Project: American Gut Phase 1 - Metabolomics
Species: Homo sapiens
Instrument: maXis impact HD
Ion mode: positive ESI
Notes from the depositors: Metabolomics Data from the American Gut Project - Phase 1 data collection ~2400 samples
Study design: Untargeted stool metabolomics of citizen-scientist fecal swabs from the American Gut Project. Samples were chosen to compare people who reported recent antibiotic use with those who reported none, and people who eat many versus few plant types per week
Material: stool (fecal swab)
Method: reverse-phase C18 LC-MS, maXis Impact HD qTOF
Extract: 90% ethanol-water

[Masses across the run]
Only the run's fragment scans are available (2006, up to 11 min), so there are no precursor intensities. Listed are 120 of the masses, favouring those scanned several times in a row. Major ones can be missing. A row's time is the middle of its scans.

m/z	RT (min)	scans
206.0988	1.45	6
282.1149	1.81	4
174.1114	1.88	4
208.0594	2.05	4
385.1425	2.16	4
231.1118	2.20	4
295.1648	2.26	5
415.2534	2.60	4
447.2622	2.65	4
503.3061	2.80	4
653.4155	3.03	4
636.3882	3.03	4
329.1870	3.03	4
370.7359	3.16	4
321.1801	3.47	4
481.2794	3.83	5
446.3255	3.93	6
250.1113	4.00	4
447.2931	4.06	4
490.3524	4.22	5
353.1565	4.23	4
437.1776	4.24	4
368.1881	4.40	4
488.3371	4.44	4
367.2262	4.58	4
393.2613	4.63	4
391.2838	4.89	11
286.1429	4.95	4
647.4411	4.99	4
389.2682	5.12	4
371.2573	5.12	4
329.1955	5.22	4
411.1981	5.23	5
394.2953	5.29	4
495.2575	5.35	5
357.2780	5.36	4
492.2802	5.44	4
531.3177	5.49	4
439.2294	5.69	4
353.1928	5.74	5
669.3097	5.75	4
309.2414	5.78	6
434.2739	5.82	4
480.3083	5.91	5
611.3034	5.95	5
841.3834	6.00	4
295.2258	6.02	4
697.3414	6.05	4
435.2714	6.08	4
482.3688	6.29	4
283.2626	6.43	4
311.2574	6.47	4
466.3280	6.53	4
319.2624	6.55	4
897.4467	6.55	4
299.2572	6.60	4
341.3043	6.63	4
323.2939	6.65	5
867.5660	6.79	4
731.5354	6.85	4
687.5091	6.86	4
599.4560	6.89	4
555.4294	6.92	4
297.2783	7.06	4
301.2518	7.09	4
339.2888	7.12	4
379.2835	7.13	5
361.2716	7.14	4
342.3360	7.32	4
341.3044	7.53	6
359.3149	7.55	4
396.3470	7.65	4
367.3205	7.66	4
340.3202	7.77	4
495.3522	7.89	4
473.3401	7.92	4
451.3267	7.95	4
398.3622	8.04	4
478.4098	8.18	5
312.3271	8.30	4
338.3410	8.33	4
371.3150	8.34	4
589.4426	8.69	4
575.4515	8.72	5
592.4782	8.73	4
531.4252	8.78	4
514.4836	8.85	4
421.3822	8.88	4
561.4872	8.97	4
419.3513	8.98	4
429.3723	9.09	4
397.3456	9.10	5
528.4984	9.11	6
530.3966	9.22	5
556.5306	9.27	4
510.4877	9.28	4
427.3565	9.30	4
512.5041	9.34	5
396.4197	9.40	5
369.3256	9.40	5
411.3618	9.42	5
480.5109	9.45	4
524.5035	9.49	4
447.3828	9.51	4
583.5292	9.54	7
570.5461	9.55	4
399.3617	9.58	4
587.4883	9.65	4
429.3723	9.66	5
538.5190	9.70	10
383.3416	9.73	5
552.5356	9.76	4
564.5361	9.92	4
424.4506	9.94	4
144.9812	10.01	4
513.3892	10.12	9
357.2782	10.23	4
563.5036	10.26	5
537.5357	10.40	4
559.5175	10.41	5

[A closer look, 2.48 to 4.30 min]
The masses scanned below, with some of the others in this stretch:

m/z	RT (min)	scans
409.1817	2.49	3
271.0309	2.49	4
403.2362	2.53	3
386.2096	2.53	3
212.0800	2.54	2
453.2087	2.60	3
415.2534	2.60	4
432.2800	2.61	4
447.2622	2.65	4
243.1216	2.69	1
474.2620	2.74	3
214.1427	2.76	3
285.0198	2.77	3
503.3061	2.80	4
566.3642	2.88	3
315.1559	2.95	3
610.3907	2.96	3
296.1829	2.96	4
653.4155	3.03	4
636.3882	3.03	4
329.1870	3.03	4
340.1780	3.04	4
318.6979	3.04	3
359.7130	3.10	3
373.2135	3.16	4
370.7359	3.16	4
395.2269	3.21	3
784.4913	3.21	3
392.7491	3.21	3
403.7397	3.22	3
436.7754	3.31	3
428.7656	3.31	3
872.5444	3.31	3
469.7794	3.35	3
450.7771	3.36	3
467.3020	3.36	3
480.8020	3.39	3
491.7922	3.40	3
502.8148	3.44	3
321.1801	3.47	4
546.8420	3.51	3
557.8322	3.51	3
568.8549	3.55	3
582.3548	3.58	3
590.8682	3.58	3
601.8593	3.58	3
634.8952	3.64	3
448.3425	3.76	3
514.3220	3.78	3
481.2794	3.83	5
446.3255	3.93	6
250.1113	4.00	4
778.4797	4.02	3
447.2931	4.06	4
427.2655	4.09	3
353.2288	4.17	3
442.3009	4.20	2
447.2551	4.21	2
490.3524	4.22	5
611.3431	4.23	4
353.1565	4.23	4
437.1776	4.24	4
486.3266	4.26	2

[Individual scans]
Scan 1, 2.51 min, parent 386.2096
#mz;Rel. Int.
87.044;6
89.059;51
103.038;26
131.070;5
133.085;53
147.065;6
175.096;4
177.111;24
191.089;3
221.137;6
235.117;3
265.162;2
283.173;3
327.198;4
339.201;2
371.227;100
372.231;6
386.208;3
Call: Likely magnesium adduct ion: MgC13H34N2O9+.

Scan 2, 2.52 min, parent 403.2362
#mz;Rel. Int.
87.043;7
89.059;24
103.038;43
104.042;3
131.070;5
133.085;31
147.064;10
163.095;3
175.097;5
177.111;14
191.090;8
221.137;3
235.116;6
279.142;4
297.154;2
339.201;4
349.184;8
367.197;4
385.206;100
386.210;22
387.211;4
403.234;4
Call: Likely magnesium adduct ion: MgC14H36N4O6Na+.

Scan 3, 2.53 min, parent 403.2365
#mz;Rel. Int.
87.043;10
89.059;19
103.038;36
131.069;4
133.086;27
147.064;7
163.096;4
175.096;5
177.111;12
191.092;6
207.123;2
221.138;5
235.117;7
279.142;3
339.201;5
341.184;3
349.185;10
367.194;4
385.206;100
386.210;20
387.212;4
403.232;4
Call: Likely magnesium adduct ion: MgC14H36N4O6Na+.

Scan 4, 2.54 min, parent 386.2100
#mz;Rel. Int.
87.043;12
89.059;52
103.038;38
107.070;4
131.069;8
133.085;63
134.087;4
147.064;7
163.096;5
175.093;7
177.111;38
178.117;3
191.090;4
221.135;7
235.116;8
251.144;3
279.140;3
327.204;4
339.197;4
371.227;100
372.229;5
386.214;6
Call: Likely magnesium adduct ion: MgC13H34N2O9+. This scan alone may not settle the call.

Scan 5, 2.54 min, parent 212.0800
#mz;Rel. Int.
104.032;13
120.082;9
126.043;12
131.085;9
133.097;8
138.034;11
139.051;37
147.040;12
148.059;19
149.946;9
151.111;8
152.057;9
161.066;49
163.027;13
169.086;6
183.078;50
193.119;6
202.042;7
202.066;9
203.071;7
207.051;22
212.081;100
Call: Tentative composition C12H10N3O+. This scan alone may not settle the call.

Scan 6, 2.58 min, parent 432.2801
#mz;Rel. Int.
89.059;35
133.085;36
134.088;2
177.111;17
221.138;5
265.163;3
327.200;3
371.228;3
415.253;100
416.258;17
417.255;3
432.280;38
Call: [M+NH4]+ of C18H38O10, probably Nonaethylene glycol, OCCOCCOCCOCCOCCOCCOCCOCCOCCO. Class: Organooxygen compounds.
Chance of each structure for C18H38O10 [M+NH4]+: Nonaethylene glycol, OCCOCCOCCOCCOCCOCCOCCOCCOCCO 0.87; none of these 0.13
Annotated peaks: m/z 432.280 C18H42NO10+ precursor; m/z 415.253 C18H39O10+; m/z 221.138 C10H21O5+; m/z 177.111 C8H17O4+; m/z 133.085 C6H13O3+; m/z 89.059 C4H9O2+

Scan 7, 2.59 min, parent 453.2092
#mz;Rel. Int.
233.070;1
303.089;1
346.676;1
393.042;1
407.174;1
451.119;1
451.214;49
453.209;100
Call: Appears at about the same time as scan 6, and together they fit one molecule, C18H38O10, as [M+NH4]+ there and [M+K]+ here. The ion is then C18H38KO10+.

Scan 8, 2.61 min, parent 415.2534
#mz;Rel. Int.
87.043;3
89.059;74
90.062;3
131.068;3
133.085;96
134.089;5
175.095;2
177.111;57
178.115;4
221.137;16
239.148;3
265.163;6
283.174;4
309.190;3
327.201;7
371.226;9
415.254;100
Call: Comes out with scan 6, and the two masses fit one molecule, C18H38O10, as [M+NH4]+ there and [M+H]+ here. [M+H]+ of Nonaethylene glycol (C18H38O10); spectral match. OCCOCCOCCOCCOCCOCCOCCOCCOCCO. Compound class: Organooxygen compounds.
Annotated peaks: m/z 415.254 C18H39O10+ precursor; m/z 371.226 C16H35O9+; m/z 327.201 C14H31O8+; m/z 309.190 C14H29O7+; m/z 283.174 C12H27O7+; m/z 265.163 C12H25O6+; m/z 239.148 C10H23O6+; m/z 221.137 C10H21O5+; m/z 177.111 C8H17O4+; m/z 175.095 C8H15O4+; m/z 133.085 C6H13O3+; m/z 131.068 C6H11O3+; m/z 89.059 C4H9O2+; m/z 87.043 C4H7O2+

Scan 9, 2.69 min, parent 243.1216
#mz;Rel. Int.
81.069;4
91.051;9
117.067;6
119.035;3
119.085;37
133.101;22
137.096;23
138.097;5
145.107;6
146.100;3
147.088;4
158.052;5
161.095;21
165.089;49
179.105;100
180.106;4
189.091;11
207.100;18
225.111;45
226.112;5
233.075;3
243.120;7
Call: C12H19O5+; most likely C12H18O5 as [M+H]+. No structure assigned.
Chance of each structure for C12H18O5 [M+H]+: O=C(O)CCC12CCCCC1(O)OC(=O)CC2 0.10; O=C(O)CCC1(CCC(=O)O)CCCCC1=O 0.09; O=C(O)CCCCC1C(=O)CCC1CC(=O)O (in silico) 0.07; CC1CCC(CC(=O)O)C(CCC(=O)O)C1=O 0.05; 3-[3-(2-carboxyethyl)-2-oxocyclohexyl]propanoic acid, O=C(O)CCC1CCCC(CCC(=O)O)C1=O 0.04; none of these 0.65
Annotated peaks: m/z 243.120 C12H19O5+ precursor; m/z 225.111 C12H17O4+; m/z 207.100 C12H15O3+; m/z 189.091 C12H13O2+; m/z 179.105 C11H15O2+; m/z 165.089 C10H13O2+; m/z 161.095 C11H13O+; m/z 137.096 C9H13O+; m/z 133.101 C10H13+; m/z 119.085 C9H11+

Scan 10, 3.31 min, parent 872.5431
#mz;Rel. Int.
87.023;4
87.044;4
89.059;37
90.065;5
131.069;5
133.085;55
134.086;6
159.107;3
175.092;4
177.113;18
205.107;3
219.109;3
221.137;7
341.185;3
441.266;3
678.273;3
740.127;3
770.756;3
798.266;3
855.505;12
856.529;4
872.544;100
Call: The ion is C38H82NO20+. Class: Organooxygen compounds.
Annotated peaks: m/z 872.544 C38H82NO20+ precursor; m/z 855.505 C38H79O20+; m/z 441.266 C20H41O10+; m/z 341.185 C25H25O+; m/z 221.137 C10H21O5+; m/z 205.107 C9H17O5+; m/z 133.085 C6H13O3+; m/z 131.069 C6H11O3+; m/z 89.059 C4H9O2+; m/z 87.044 C4H7O2+

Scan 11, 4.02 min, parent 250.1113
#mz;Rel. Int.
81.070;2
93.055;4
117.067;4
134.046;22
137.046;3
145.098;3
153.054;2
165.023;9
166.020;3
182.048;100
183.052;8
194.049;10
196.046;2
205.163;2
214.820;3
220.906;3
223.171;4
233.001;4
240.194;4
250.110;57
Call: C11H16N5S+; most likely C11H15N5S as [M+H]+. No structure assigned. Class: Imidazopyrimidines.
Chance of each structure for C11H15N5S [M+H]+: N-(3-methylbut-2-enyl)-2-methylsulfanyl-7H-purin-6-amine, CSc1nc(NCC=C(C)C)c2[nH]cnc2n1 0.34; none of these 0.66
Annotated peaks: m/z 250.110 C11H16N5S+ precursor; m/z 194.049 C7H8N5S+; m/z 182.048 C6H8N5S+; m/z 165.023 C6H5N4S+; m/z 134.046 C5H4N5+

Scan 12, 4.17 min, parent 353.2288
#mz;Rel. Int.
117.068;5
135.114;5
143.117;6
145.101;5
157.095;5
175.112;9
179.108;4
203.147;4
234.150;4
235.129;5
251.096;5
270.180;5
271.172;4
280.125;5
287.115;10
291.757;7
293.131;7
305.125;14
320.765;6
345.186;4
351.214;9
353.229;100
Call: Tentative composition C20H33O5+. This scan alone may not settle the call.

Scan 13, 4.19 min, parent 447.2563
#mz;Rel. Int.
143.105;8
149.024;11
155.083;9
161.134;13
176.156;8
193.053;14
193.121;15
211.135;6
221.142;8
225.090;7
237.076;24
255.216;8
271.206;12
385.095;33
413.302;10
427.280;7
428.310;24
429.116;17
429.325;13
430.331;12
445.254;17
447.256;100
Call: Tentative composition C20H40NaO9+. Another ion of the same compound would help confirm this.

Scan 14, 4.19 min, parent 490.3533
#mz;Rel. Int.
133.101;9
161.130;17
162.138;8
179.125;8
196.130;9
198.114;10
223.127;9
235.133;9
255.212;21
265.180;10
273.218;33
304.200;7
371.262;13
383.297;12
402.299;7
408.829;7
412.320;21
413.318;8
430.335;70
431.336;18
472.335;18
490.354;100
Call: Tentative composition C29H48NO5+.

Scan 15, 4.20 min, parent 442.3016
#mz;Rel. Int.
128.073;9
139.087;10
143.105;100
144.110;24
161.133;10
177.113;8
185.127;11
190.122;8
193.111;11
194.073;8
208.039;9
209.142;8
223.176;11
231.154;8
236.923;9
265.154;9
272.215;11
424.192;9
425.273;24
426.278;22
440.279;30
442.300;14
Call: [M+NH4]+ of C20H40O9; best candidate, uncertain: CCCCCC(=O)OCCOCCOCCOCCOCCOCCOCCO. This scan alone may not settle the call.
Chance of each structure for C20H40O9 [M+NH4]+: CCCCCC(=O)OCCOCCOCCOCCOCCOCCOCCO 0.68; none of these 0.32
Annotated peaks: m/z 442.300 C20H44NO9+ precursor; m/z 425.273 C20H41O9+; m/z 190.122 C12H16NO+; m/z 143.105 C8H15O2+

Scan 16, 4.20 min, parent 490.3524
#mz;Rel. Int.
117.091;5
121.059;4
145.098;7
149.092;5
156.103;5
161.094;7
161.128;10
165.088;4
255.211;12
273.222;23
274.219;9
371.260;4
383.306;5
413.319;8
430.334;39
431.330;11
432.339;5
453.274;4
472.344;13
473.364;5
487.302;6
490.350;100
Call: Tentative composition C29H48NO5+.

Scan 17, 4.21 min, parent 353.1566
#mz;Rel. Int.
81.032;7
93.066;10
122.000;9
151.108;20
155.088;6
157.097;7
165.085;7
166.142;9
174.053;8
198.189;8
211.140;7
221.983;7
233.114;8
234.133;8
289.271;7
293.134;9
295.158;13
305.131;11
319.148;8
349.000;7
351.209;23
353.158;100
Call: Tentative composition C16H26NaO7+. This scan alone may not settle the call.

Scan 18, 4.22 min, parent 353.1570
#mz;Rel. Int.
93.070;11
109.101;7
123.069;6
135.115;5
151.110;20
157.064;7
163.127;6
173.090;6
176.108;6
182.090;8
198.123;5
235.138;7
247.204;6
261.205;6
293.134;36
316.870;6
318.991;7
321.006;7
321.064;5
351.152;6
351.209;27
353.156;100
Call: Tentative composition C16H26NaO7+. This scan alone may not settle the call.

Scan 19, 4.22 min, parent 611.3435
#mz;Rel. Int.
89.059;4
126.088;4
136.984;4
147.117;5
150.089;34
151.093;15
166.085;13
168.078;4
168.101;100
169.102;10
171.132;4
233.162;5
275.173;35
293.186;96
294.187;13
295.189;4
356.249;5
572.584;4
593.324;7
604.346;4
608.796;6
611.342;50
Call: C33H47N4O7+; most likely C33H46N4O7 as [M+H]+. No structure assigned. Class: Tetrapyrroles and derivatives.
Annotated peaks: m/z 611.342 C33H47N4O7+ precursor; m/z 356.249 C18H34N3O4+; m/z 275.173 C16H23N2O2+; m/z 233.162 C14H21N2O+; m/z 168.101 C9H14NO2+; m/z 166.085 C9H12NO2+; m/z 150.089 C9H12NO+

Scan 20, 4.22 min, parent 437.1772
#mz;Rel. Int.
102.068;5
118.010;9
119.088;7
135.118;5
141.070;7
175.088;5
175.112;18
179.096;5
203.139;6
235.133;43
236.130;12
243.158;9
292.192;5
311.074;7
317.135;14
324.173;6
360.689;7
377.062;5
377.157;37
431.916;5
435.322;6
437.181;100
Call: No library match. Formula: undetermined. Mass differences fit C2H4O2 to 377.157.

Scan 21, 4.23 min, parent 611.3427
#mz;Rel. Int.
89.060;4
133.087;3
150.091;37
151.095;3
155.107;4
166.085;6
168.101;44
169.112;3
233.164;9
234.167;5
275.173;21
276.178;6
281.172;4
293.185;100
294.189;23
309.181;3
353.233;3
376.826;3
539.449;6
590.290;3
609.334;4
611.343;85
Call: C33H47N4O7+; most likely C33H46N4O7 as [M+H]+. No structure assigned. Class: Tetrapyrroles and derivatives. This scan alone may not settle the call.
Annotated peaks: m/z 611.343 C33H47N4O7+ precursor; m/z 293.185 C16H25N2O3+; m/z 275.173 C16H23N2O2+; m/z 233.164 C14H21N2O+; m/z 168.101 C9H14NO2+; m/z 166.085 C9H12NO2+; m/z 150.091 C9H12NO+

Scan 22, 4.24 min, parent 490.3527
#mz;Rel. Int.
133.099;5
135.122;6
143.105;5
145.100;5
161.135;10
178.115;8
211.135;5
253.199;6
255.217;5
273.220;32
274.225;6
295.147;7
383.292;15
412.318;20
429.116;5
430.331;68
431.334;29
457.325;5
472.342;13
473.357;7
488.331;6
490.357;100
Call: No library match. Formula candidates: C29H48NO5+, score 0.86. Under C29H48NO5+: assigned ions: 472.342 C29H46NO4+, 430.331 C27H44NO3+, 412.318 C27H42NO2+, 383.292 C26H39O2+, 273.220 C19H29O+, 145.100 C11H13+, 143.105 C8H15O2+. Mass differences fit H2O to 472.342, C2H4O2 to 430.331.

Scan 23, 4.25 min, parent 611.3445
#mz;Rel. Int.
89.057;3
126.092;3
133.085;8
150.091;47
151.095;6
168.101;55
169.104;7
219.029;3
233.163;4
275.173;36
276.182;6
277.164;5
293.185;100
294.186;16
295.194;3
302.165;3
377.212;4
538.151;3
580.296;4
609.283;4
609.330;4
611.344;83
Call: C33H47N4O7+; most likely C33H46N4O7 as [M+H]+. No structure assigned. Class: Tetrapyrroles and derivatives.
Annotated peaks: m/z 611.344 C33H47N4O7+ precursor; m/z 377.212 C25H29O3+; m/z 293.185 C16H25N2O3+; m/z 275.173 C16H23N2O2+; m/z 168.101 C9H14NO2+; m/z 150.091 C9H12NO+

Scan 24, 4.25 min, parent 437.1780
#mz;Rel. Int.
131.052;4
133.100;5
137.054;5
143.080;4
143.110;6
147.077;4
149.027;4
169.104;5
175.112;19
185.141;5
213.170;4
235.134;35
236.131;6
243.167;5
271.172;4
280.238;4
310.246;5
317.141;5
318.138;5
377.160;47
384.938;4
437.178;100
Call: Tentative composition C20H30NaO9+. This scan alone may not settle the call.

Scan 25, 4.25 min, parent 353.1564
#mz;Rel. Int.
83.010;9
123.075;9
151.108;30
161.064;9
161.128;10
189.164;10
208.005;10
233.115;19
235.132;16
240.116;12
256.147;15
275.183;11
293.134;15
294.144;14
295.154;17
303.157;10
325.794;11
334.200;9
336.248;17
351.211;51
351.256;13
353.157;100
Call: Tentative composition C16H26NaO7+. This scan alone may not settle the call.

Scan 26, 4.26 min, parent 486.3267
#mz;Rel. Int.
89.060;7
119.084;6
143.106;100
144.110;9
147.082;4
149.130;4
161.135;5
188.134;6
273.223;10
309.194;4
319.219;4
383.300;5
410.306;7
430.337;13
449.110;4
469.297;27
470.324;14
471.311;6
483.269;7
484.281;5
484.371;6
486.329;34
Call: Tentative composition C22H48NO10+. Another ion of the same compound would help confirm this.
Annotated peaks: m/z 486.329 C22H48NO10+ precursor; m/z 469.297 C22H45O10+; m/z 410.306 C20H44NO7+; m/z 143.106 C8H15O2+; m/z 119.084 C9H11+; m/z 89.060 C4H9O2+

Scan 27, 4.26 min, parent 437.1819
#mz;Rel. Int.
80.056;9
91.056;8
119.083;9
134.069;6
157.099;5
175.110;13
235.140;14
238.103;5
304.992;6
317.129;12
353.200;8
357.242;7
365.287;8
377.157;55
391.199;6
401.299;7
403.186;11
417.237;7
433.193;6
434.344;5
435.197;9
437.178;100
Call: Tentative composition C20H30NaO9+. This scan alone may not settle the call.

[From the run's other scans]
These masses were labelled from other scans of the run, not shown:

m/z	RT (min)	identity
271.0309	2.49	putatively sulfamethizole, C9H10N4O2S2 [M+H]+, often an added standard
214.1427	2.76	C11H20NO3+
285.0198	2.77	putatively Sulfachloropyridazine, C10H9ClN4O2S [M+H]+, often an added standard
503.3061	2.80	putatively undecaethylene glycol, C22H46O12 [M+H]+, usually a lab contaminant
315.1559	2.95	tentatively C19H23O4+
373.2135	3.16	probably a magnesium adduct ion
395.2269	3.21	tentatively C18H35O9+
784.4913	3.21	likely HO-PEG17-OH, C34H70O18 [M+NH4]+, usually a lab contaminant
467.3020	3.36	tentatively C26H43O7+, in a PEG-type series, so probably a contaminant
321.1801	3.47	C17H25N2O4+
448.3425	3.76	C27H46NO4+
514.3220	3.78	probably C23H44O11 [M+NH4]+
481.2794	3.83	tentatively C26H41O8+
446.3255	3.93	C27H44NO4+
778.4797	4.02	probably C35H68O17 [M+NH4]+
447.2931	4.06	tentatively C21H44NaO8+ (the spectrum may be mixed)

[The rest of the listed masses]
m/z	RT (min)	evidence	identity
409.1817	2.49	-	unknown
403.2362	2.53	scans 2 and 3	probably a magnesium adduct ion, in a PEG-type series, so probably a contaminant
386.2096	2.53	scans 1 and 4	probably a magnesium adduct ion
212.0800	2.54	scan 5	tentatively C12H10N3O+
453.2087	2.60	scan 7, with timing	probably [M+K]+ of the molecule that gives 415.2534 (putatively Nonaethylene glycol), usually a lab contaminant
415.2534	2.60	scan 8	putatively Nonaethylene glycol, C18H38O10 [M+H]+, usually a lab contaminant
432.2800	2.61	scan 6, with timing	probably [M+NH4]+ of the molecule that gives 415.2534 (putatively Nonaethylene glycol), usually a lab contaminant
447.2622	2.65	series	probably an ethoxylated polymer, one of a series with steps of C2H4O
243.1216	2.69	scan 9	probably C12H18O5 [M+H]+
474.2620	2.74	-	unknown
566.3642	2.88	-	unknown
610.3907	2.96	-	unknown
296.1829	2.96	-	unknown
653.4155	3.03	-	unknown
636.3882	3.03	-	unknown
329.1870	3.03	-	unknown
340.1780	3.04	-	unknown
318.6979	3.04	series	probably an ethoxylated polymer, one of a series with steps of C2H4O
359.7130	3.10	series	probably an ethoxylated polymer, one of a series with steps of C2H4O
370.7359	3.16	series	probably an ethoxylated polymer, one of a series with steps of C2H4O
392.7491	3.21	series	probably an ethoxylated polymer, one of a series with steps of C2H4O
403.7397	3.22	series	probably an ethoxylated polymer, one of a series with steps of C2H4O
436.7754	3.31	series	probably an ethoxylated polymer, one of a series with steps of C2H4O
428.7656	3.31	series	probably an ethoxylated polymer, one of a series with steps of C2H4O
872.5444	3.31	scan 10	C38H82NO20+
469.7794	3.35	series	probably an ethoxylated polymer, one of a series with steps of C2H4O
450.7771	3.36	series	probably an ethoxylated polymer, one of a series with steps of C2H4O
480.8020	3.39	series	probably an ethoxylated polymer, one of a series with steps of C2H4O
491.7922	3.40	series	probably an ethoxylated polymer, one of a series with steps of C2H4O
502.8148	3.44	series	probably an ethoxylated polymer, one of a series with steps of C2H4O
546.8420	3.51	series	probably an ethoxylated polymer, one of a series with steps of C2H4O
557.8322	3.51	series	probably an ethoxylated polymer, one of a series with steps of C2H4O
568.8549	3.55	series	probably an ethoxylated polymer, one of a series with steps of C2H4O
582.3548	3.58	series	probably an ethoxylated polymer, one of a series with steps of C2H4O
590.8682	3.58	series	probably an ethoxylated polymer, one of a series with steps of C2H4O
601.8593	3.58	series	probably an ethoxylated polymer, one of a series with steps of C2H4O
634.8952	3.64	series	probably an ethoxylated polymer, one of a series with steps of C2H4O
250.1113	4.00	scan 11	probably C11H15N5S [M+H]+
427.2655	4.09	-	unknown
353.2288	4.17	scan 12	tentatively C20H33O5+
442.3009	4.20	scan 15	tentatively CCCCCC(=O)OCCOCCOCCOCCOCCOCCOCCO, C20H40O9 [M+NH4]+, usually a lab contaminant
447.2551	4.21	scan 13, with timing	probably [M+Na]+ of the molecule that gives 442.3009 (tentatively CCCCCC(=O)OCCOCCOCCOCCOCCOCCOCCO), usually a lab contaminant
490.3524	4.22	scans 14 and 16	tentatively C29H48NO5+
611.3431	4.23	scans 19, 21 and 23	probably C33H46N4O7 [M+H]+
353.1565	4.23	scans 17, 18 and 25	tentatively C16H26NaO7+
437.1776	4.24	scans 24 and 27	tentatively C20H30NaO9+
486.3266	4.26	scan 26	tentatively C22H48NO10+

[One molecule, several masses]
- At 2.60 min, 3 masses probably come from one molecule, putatively Nonaethylene glycol (C18H38O10), usually a lab contaminant: 415.2534 [M+H]+, 432.2800 [M+NH4]+ and 453.2087 [M+K]+.
- At 4.20 min, 2 masses probably come from one molecule, tentatively CCCCCC(=O)OCCOCCOCCOCCOCCOCCOCCO (C20H40O9), usually a lab contaminant: 442.3009 [M+NH4]+ and 447.2551 [M+Na]+.